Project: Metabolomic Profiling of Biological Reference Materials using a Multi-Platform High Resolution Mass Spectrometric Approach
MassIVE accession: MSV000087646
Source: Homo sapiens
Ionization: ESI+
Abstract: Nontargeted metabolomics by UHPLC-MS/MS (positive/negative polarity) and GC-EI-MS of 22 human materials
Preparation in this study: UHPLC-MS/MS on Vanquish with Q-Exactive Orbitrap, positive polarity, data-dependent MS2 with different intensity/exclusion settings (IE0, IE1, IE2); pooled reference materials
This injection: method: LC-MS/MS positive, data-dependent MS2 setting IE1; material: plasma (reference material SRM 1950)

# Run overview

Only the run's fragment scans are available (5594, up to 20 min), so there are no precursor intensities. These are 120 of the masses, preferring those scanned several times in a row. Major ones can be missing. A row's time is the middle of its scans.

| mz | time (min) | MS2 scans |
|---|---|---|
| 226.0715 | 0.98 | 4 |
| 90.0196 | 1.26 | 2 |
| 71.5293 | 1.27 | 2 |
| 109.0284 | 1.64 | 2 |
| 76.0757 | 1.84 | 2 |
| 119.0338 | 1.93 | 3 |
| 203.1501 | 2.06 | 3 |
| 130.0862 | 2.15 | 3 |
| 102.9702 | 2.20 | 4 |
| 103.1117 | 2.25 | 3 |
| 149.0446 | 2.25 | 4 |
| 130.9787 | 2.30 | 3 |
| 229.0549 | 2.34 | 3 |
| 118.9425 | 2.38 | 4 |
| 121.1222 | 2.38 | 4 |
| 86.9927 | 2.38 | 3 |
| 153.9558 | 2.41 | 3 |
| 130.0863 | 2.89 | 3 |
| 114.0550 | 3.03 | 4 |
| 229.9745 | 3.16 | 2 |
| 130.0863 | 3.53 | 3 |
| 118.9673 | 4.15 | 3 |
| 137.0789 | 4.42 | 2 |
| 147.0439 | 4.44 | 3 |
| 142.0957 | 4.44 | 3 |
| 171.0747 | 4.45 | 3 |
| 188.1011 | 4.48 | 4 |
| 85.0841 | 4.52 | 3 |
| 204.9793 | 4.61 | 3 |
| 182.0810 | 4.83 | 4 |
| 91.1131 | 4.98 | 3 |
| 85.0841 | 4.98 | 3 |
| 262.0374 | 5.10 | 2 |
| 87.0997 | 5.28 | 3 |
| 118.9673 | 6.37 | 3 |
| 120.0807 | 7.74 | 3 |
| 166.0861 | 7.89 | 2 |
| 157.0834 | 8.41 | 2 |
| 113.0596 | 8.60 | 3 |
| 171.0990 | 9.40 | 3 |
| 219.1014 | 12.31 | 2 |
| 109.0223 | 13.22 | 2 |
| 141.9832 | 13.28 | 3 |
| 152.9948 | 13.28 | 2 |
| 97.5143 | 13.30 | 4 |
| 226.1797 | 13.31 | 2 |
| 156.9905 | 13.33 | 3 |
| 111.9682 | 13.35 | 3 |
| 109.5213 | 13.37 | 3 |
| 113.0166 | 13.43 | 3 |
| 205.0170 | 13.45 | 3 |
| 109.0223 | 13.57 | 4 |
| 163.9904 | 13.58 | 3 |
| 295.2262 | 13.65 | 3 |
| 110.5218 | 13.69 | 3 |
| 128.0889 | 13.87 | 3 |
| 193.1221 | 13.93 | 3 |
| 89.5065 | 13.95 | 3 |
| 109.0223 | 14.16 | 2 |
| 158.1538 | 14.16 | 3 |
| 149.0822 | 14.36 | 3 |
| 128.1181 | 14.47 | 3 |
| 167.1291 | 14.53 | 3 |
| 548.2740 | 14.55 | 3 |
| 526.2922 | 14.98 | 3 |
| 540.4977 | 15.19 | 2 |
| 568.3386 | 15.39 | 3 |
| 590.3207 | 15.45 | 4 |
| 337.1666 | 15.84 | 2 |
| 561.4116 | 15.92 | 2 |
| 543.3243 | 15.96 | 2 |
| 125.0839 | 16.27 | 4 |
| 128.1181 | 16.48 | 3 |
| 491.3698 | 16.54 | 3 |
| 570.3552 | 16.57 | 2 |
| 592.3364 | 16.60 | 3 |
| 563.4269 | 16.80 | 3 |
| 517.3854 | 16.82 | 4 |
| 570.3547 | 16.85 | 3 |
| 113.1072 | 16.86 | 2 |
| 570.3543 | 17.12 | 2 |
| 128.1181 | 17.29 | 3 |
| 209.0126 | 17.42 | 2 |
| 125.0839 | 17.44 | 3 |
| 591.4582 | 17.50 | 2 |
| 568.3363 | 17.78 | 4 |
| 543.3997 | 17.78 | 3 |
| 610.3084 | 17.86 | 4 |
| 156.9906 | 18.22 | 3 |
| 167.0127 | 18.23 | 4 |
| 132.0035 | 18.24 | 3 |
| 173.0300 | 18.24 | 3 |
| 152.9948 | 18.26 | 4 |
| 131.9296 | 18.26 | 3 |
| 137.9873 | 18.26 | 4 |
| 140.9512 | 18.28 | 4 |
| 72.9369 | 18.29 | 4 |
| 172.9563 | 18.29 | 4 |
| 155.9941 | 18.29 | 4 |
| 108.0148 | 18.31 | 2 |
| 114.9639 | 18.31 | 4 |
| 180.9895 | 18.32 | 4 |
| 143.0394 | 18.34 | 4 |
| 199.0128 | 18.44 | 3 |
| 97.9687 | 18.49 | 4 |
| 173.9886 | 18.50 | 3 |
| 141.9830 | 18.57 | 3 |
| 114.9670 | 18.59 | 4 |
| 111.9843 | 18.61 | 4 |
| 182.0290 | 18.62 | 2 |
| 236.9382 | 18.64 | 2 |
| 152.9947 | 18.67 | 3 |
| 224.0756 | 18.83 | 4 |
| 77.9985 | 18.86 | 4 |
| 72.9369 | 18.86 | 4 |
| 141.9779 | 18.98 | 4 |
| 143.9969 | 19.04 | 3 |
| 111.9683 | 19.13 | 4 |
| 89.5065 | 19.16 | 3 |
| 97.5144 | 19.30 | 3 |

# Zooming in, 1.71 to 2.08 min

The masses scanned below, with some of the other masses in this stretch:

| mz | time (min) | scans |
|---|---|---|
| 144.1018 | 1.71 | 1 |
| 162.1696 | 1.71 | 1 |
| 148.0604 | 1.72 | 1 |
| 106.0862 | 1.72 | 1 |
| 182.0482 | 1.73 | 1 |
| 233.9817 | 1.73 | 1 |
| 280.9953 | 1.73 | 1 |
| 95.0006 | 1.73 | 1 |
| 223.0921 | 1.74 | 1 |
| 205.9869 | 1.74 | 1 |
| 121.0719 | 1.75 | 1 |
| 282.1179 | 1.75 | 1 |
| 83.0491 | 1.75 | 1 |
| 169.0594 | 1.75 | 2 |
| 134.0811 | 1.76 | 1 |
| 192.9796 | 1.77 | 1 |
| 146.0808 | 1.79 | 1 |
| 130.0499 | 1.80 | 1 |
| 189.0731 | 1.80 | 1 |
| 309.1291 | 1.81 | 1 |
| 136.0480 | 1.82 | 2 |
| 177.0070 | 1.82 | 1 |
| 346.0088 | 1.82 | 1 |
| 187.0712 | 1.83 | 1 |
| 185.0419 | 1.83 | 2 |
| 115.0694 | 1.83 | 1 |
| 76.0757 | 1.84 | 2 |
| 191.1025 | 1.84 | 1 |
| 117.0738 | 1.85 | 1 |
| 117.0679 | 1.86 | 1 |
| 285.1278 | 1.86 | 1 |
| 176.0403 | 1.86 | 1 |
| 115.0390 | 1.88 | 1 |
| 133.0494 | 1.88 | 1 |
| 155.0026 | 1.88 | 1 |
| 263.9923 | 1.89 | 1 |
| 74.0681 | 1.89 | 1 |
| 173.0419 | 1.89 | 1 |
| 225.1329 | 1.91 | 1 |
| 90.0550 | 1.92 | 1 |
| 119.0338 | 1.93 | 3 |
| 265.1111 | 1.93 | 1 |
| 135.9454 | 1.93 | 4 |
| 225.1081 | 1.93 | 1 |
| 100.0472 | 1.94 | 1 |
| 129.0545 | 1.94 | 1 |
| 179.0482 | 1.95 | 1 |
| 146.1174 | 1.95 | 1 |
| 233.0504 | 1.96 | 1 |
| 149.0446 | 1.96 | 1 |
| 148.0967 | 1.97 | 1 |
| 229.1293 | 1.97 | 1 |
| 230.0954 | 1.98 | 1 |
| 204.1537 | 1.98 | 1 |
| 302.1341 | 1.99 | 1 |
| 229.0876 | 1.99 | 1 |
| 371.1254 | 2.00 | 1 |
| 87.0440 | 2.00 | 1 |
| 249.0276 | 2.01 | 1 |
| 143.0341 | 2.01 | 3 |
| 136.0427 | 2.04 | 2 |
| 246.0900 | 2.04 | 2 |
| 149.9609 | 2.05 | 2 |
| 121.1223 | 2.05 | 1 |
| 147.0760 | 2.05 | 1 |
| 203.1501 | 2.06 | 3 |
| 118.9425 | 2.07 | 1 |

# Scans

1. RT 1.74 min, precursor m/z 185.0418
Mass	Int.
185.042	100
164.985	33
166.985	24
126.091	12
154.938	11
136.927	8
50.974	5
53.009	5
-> Tentative composition C6H10NaO5+. A better scan would help confirm this.

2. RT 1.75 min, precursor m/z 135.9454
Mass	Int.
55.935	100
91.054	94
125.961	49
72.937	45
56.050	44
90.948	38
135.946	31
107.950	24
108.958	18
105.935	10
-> Likely inorganic or metal-containing ion.

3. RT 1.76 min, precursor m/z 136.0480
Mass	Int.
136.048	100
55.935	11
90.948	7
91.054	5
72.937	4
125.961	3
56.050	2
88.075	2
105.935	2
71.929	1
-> Likely inorganic or metal-containing ion. A better scan would help confirm this.

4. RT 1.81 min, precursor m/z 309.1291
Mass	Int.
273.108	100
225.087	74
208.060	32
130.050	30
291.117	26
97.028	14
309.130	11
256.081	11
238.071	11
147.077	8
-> Likely formula C11H20N2O8 ([M+H]+, ion C11H21N2O8+). Class: Carboxylic acids and derivatives.
Ranked candidates for C11H20N2O8 [M+H]+:
- NC(=O)CCC(NCC(=O)C(O)C(O)C(O)CO)C(=O)O 45%
- NC(=O)CCC(NC(C=O)C(O)C(O)C(O)CO)C(=O)O (in silico) 3%
- not listed 52%
Fragment ions:
- 97.028 = C5H5O2+
- 130.050 = C5H8NO3+ loss of C6H13NO5
- 208.060 = C10H10NO4+
- 225.087 = C10H13N2O4+
- 238.071 = C11H12NO5+
- 256.081 = C11H14NO6+ loss of 2 H2O + NH3
- 273.108 = C11H17N2O6+ loss of 2 H2O
- 309.130 = C11H21N2O8+ precursor

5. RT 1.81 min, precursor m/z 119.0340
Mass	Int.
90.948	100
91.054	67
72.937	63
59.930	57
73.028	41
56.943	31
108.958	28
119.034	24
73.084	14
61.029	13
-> Likely formula C4H6O4 ([M+H]+, ion C4H7O4+). Some main peaks are unassigned, so the spectrum may be mixed.

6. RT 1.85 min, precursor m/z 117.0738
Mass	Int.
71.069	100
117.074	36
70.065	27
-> Composition C5H10NO2+; not identified further. What was isolated is the M+1 isotope of that ion.

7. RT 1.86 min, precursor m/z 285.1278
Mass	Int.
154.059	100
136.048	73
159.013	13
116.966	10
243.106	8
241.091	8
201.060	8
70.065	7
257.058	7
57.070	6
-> Tentative composition C8H18N6NaO4+.
Fragment ions:
- 57.070 = C4H9+
- 70.065 = C4H8N+
- 136.048 = C4H7N3NaO+ loss of C4H11N3O3
- 154.059 = C4H9N3NaO2+ loss of C4H9N3O2
- 201.060 = C4H10N4NaO4+ loss of C4H8N2
- 241.091 = C7H14N4NaO4+ loss of CH4N2
- 243.106 = C7H16N4NaO4+ loss of CH2N2

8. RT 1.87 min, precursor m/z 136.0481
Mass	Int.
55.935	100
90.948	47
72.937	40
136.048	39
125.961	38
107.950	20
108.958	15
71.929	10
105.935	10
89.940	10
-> Likely inorganic or metal-containing ion.

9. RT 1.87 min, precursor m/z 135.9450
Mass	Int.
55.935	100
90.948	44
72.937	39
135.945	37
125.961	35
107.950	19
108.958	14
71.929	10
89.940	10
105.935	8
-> Likely inorganic or metal-containing ion.

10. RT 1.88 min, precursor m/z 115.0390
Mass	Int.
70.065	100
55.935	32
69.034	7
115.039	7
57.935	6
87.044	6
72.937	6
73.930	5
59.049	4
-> By mass alone: 87.044 C4H7O2+, 69.034 C4H5O+.

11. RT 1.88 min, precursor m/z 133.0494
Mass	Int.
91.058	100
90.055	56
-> Tentative composition C5H9O4+. Some main peaks are unassigned, so the spectrum may be mixed.

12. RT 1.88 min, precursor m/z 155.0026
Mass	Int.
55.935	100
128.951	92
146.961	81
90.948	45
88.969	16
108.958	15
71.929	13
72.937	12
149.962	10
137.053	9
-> Likely inorganic or metal-containing ion.

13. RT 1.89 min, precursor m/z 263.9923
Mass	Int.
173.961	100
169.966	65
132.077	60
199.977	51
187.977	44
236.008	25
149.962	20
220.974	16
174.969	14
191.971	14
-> Likely inorganic or metal-containing ion.

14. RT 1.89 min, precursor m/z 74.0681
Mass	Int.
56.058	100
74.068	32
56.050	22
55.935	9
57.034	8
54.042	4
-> Composition C4H9O+; not identified further. What was isolated is the M+1 isotope of that ion.

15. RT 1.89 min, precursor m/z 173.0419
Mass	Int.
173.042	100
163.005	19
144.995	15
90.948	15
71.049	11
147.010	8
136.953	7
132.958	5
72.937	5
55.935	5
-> By mass alone: 71.049 C4H7O+.

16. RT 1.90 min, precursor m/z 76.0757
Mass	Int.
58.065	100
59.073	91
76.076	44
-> Likely Trimethylamine N-oxide, C[N+](C)(C)[O-] (C3H9NO, [M+H]+). A better scan would help confirm this.
Ranked candidates for C3H9NO [M+H]+:
- Trimethylamine N-oxide, C[N+](C)(C)[O-] 71%
- not listed 29%
Fragment ions:
- 58.065 = C3H8N+ loss of H2O
- 76.076 = C3H10NO+ precursor

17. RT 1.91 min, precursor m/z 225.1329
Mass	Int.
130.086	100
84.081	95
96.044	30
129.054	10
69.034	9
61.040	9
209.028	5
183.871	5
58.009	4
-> By mass alone: 130.086 C6H12NO2+, 96.044 C5H6NO+, 84.081 C5H10N+. Possible markers: 84.081 (lysine or pipecolate immonium).

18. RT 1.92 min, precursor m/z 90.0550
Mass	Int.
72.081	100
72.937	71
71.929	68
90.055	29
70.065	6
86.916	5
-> Tentative composition C3H8NO2+. Some main peaks are unassigned, so the spectrum may be mixed.

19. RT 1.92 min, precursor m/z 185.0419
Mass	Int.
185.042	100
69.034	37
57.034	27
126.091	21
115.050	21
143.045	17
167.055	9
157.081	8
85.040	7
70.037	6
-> Tentative composition C6H10NaO5+. A better scan would help confirm this.

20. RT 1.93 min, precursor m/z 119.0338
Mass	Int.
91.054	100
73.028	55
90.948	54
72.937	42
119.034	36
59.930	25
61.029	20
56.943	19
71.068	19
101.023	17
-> Likely formula C4H6O4 ([M+H]+, ion C4H7O4+). Some main peaks are unassigned, so the spectrum may be mixed.

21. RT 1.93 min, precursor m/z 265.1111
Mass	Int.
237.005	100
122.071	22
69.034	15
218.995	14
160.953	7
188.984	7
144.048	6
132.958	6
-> Composition C12H17N4OS+; not identified further. Some main peaks are unassigned, so the spectrum may be mixed.

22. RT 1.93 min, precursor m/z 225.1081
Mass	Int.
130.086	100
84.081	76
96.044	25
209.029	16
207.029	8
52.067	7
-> Formula candidates: C7H17N2O6+, score 0.49.

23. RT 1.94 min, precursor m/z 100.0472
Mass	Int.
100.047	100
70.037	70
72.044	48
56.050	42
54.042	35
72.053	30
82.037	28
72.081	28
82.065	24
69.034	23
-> Losses from the precursor: H2O to 82.037, CO to 72.053, CH2O to 70.037, CH2O2 to 54.042.

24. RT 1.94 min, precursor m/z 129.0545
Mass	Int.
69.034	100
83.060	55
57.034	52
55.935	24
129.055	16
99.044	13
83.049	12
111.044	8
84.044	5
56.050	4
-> Composition C6H9O3+; not identified further.
Ranked candidates:
- Isosorbide, OC1COC2C(O)COC12 as [M+H-H2O]+ 27%
- 1,5-anhydro-glucitol, OCC1OCC(O)C(O)C1O as [M+H-2H2O]+ 5%
- Glucal, OCC1OC=CC(O)C1O as [M+H-H2O]+ 4%
- 2-[(2R)-oxiran-2-yl]oxolane-3,4-diol, OC1COC(C2CO2)C1O as [M+H-H2O]+ 4%
- 2,7-dioxabicyclo[4.2.0]octane-4,5-diol, OC1COC2COC2C1O as [M+H-H2O]+ 3%
- not listed 57%
Fragment ions:
- 57.034 = C3H5O+ loss of C3H4O2
- 69.034 = C4H5O+ loss of C2H4O2
- 83.049 = C5H7O+ loss of CH2O2
- 99.044 = C5H7O2+ loss of CH2O
- 111.044 = C6H7O2+ loss of H2O
- 129.055 = C6H9O3+ precursor

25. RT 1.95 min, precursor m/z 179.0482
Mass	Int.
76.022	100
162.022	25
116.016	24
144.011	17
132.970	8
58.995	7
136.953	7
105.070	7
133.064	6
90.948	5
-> [M+H]+ of C5H10N2O3S; probably Cys-gly, NC(CS)C(=O)NCC(=O)O or a near isomer. Class: Carboxylic acids and derivatives. A better scan would help confirm this.
Fragment ions:
- 58.995 = C2H3S+ loss of C3H8N2O3
- 76.022 = C2H6NS+ loss of C3H5NO3
- 116.016 = C4H6NOS+ loss of CH5NO2
- 144.011 = C5H6NO2S+ loss of H2O + NH3
- 162.022 = C5H8NO3S+ loss of NH3

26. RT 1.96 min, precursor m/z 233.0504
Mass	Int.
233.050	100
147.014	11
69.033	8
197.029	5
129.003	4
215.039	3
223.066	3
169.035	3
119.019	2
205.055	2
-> Losses from the precursor: H2O to 215.039, CO to 205.055, 2 H2O to 197.029, CH2O2 + H2O to 169.035.

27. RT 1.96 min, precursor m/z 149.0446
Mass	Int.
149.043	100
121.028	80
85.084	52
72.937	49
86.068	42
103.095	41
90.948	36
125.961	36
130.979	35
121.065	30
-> No confident match or formula.

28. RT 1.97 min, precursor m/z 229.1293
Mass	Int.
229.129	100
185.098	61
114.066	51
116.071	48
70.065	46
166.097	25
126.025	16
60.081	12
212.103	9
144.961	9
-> Tentatively CC1NC(=NCCCC(N)C(=O)O)N=C1O (C9H16N4O3, [M+H]+). Class: Carboxylic acids and derivatives.
Ranked candidates for C9H16N4O3 [M+H]+:
- CC1NC(=NCCCC(N)C(=O)O)N=C1O 70%
- CC1C(=O)NC(=N)N1CCCC(N)C(=O)O 7%
- Cc1[nH]c(NC(CCCN)C(=O)O)nc1O 3%
- not listed 20%
Fragment ions:
- 60.081 = C3H10N+ loss of C6H7N3O3
- 70.065 = C4H8N+ loss of C5H9N3O3
- 114.066 = C4H8N3O+ loss of C5H9NO2
- 116.071 = C5H10NO2+ loss of C4H7N3O
- 166.097 = C8H12N3O+ loss of CH5NO2
- 212.103 = C9H14N3O3+ loss of NH3
- 229.129 = C9H17N4O3+ precursor

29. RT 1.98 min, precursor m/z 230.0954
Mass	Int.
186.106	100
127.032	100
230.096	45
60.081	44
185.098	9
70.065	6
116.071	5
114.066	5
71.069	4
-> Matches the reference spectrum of Ergothioneine. Formula C9H16N3O2S, ion [M]+, structure C[N+](C)(C)C(Cc1c[nH]c(=S)[nH]1)C(=O)O.
Fragment ions:
- 60.081 = C3H10N+ protonated trimethylamine
- 127.032 = C5H7N2S+ loss of C4H9NO2
- 186.106 = C8H16N3S+ loss of CO2
- 230.096 = C9H16N3O2S+ precursor

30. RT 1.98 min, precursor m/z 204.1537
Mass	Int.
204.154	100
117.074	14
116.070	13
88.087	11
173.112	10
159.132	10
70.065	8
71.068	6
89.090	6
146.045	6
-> Composition C8H19N4O2+; not identified further. What was isolated is the M+1 isotope of that ion.

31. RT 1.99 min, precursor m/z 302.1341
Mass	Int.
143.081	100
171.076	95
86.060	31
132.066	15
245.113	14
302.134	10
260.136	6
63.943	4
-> [M+H]+ of C12H19N3O6; probably NCC(=O)N1CC(O)CC1C(=O)N1CC(O)CC1C(=O)O or a near isomer.
Fragment ions:
- 86.060 = C4H8NO+
- 132.066 = C5H10NO3+ loss of C7H10N2O3
- 143.081 = C6H11N2O2+ loss of C6H9NO4
- 171.076 = C7H11N2O3+ loss of C5H9NO3
- 245.113 = C10H17N2O5+ loss of C2H3NO
- 302.134 = C12H20N3O6+ precursor

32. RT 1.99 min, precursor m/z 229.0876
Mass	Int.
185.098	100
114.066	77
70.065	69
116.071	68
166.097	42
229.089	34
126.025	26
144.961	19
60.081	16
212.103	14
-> Losses from the precursor: CO2 to 185.098. By mass alone: 166.097 C8H12N3O+, 114.066 C4H8N3O+, 60.081 C3H10N+.

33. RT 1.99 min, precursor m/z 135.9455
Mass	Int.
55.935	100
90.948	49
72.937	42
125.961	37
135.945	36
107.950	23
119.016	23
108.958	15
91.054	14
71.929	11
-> Likely inorganic or metal-containing ion.

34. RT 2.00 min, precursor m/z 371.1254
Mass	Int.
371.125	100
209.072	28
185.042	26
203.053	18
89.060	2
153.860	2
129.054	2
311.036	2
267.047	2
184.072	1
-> Losses from the precursor: C6H10O5 to 209.072. By mass alone: 129.054 C6H9O3+, 89.060 C4H9O2+.

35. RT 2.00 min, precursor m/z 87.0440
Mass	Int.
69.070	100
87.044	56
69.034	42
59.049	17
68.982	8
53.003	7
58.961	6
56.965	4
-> Composition C4H7O2+; not identified further. A better scan would help confirm this.

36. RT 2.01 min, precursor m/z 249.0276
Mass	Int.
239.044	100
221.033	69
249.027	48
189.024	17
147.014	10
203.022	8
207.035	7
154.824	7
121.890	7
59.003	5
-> Likely metal adduct ion.

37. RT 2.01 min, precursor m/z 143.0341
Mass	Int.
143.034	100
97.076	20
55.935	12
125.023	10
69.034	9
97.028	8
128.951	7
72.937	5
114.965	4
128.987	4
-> Likely formula C6H6O4 ([M+H]+, ion C6H7O4+).

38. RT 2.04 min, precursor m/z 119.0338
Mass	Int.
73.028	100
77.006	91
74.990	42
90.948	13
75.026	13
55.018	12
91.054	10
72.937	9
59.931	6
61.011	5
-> Likely formula C4H6O4 ([M+H]+, ion C4H7O4+). Some main peaks are unassigned, so the spectrum may be mixed.

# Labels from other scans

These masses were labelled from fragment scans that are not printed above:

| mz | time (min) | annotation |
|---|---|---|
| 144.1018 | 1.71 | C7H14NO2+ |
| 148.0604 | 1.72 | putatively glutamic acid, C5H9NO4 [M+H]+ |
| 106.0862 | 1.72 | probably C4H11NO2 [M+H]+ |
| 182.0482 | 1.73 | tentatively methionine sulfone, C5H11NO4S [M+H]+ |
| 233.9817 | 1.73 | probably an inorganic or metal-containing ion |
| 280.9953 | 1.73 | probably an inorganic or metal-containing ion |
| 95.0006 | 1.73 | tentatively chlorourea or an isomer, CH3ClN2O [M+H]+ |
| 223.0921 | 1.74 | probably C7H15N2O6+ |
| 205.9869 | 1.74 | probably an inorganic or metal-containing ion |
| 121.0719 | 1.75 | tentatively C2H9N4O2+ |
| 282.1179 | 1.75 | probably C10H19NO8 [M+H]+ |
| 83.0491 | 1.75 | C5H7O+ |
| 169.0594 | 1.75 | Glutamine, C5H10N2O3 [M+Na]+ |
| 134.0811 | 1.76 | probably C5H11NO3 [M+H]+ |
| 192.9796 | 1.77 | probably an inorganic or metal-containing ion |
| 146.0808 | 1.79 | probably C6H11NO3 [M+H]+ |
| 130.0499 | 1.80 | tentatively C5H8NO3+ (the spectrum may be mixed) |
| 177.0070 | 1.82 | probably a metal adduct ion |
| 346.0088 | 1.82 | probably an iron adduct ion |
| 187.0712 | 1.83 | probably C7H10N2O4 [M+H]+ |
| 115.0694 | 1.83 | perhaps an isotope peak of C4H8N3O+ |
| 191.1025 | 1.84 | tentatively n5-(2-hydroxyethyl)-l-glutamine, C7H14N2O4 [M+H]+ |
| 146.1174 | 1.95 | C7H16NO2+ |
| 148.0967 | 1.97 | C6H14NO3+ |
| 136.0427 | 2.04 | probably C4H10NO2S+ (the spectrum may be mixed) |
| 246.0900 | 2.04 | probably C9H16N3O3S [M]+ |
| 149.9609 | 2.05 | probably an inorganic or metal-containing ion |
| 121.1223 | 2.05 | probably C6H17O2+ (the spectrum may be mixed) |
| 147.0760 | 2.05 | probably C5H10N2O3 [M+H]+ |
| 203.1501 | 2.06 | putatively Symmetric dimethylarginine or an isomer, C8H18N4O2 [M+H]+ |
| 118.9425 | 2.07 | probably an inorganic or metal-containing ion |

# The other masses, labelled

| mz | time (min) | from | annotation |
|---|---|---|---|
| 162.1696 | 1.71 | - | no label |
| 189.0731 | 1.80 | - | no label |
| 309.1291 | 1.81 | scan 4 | probably C11H20N2O8 [M+H]+ |
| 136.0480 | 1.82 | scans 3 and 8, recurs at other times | probably an inorganic or metal-containing ion (perhaps background, or a peak's tail) |
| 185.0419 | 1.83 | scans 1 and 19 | tentatively C6H10NaO5+ |
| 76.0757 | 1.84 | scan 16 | likely Trimethylamine N-oxide, C3H9NO [M+H]+ |
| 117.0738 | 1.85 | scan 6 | perhaps an isotope peak of C5H10NO2+ |
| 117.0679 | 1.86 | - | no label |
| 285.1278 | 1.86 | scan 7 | tentatively C8H18N6NaO4+ |
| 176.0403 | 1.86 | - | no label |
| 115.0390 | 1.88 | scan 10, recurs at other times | no label (perhaps background, or a peak's tail) |
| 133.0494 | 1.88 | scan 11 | tentatively C5H9O4+ (the spectrum may be mixed) |
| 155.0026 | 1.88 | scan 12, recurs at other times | probably an inorganic or metal-containing ion (perhaps background, or a peak's tail) |
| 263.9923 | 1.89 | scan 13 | probably an inorganic or metal-containing ion |
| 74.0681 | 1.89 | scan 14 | perhaps an isotope peak of C4H9O+ |
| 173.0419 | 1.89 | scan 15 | no label |
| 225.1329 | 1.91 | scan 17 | no label |
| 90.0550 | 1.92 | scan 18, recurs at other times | tentatively C3H8NO2+ (the spectrum may be mixed) (perhaps background, or a peak's tail) |
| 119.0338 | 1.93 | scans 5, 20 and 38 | probably C4H6O4 [M+H]+ (the spectrum may be mixed) |
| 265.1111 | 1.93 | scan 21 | probably C12H17N4OS+ (the spectrum may be mixed) |
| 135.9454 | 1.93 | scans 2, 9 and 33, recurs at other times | probably an inorganic or metal-containing ion (perhaps background, or a peak's tail) |
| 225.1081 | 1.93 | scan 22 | no label |
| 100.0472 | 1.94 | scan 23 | no label |
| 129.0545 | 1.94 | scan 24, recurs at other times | C6H9O3+ (perhaps background, or a peak's tail) |
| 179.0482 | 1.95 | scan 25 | likely Cys-gly or an isomer, C5H10N2O3S [M+H]+ |
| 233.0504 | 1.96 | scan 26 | no label |
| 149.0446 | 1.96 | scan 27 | no label |
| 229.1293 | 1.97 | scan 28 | tentatively CC1NC(=NCCCC(N)C(=O)O)N=C1O, C9H16N4O3 [M+H]+ |
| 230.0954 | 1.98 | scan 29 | putatively Ergothioneine, C9H16N3O2S [M]+ |
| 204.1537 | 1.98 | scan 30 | perhaps an isotope peak of C8H19N4O2+ |
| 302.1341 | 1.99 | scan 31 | likely NCC(=O)N1CC(O)CC1C(=O)N1CC(O)CC1C(=O)O or an isomer, C12H19N3O6 [M+H]+ |
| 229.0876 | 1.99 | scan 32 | no label |
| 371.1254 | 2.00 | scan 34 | no label |
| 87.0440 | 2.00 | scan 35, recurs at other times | probably C4H7O2+ (perhaps background, or a peak's tail) |
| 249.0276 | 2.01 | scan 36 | probably a metal adduct ion |
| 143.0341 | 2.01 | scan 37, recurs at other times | probably C6H6O4 [M+H]+ (perhaps background, or a peak's tail) |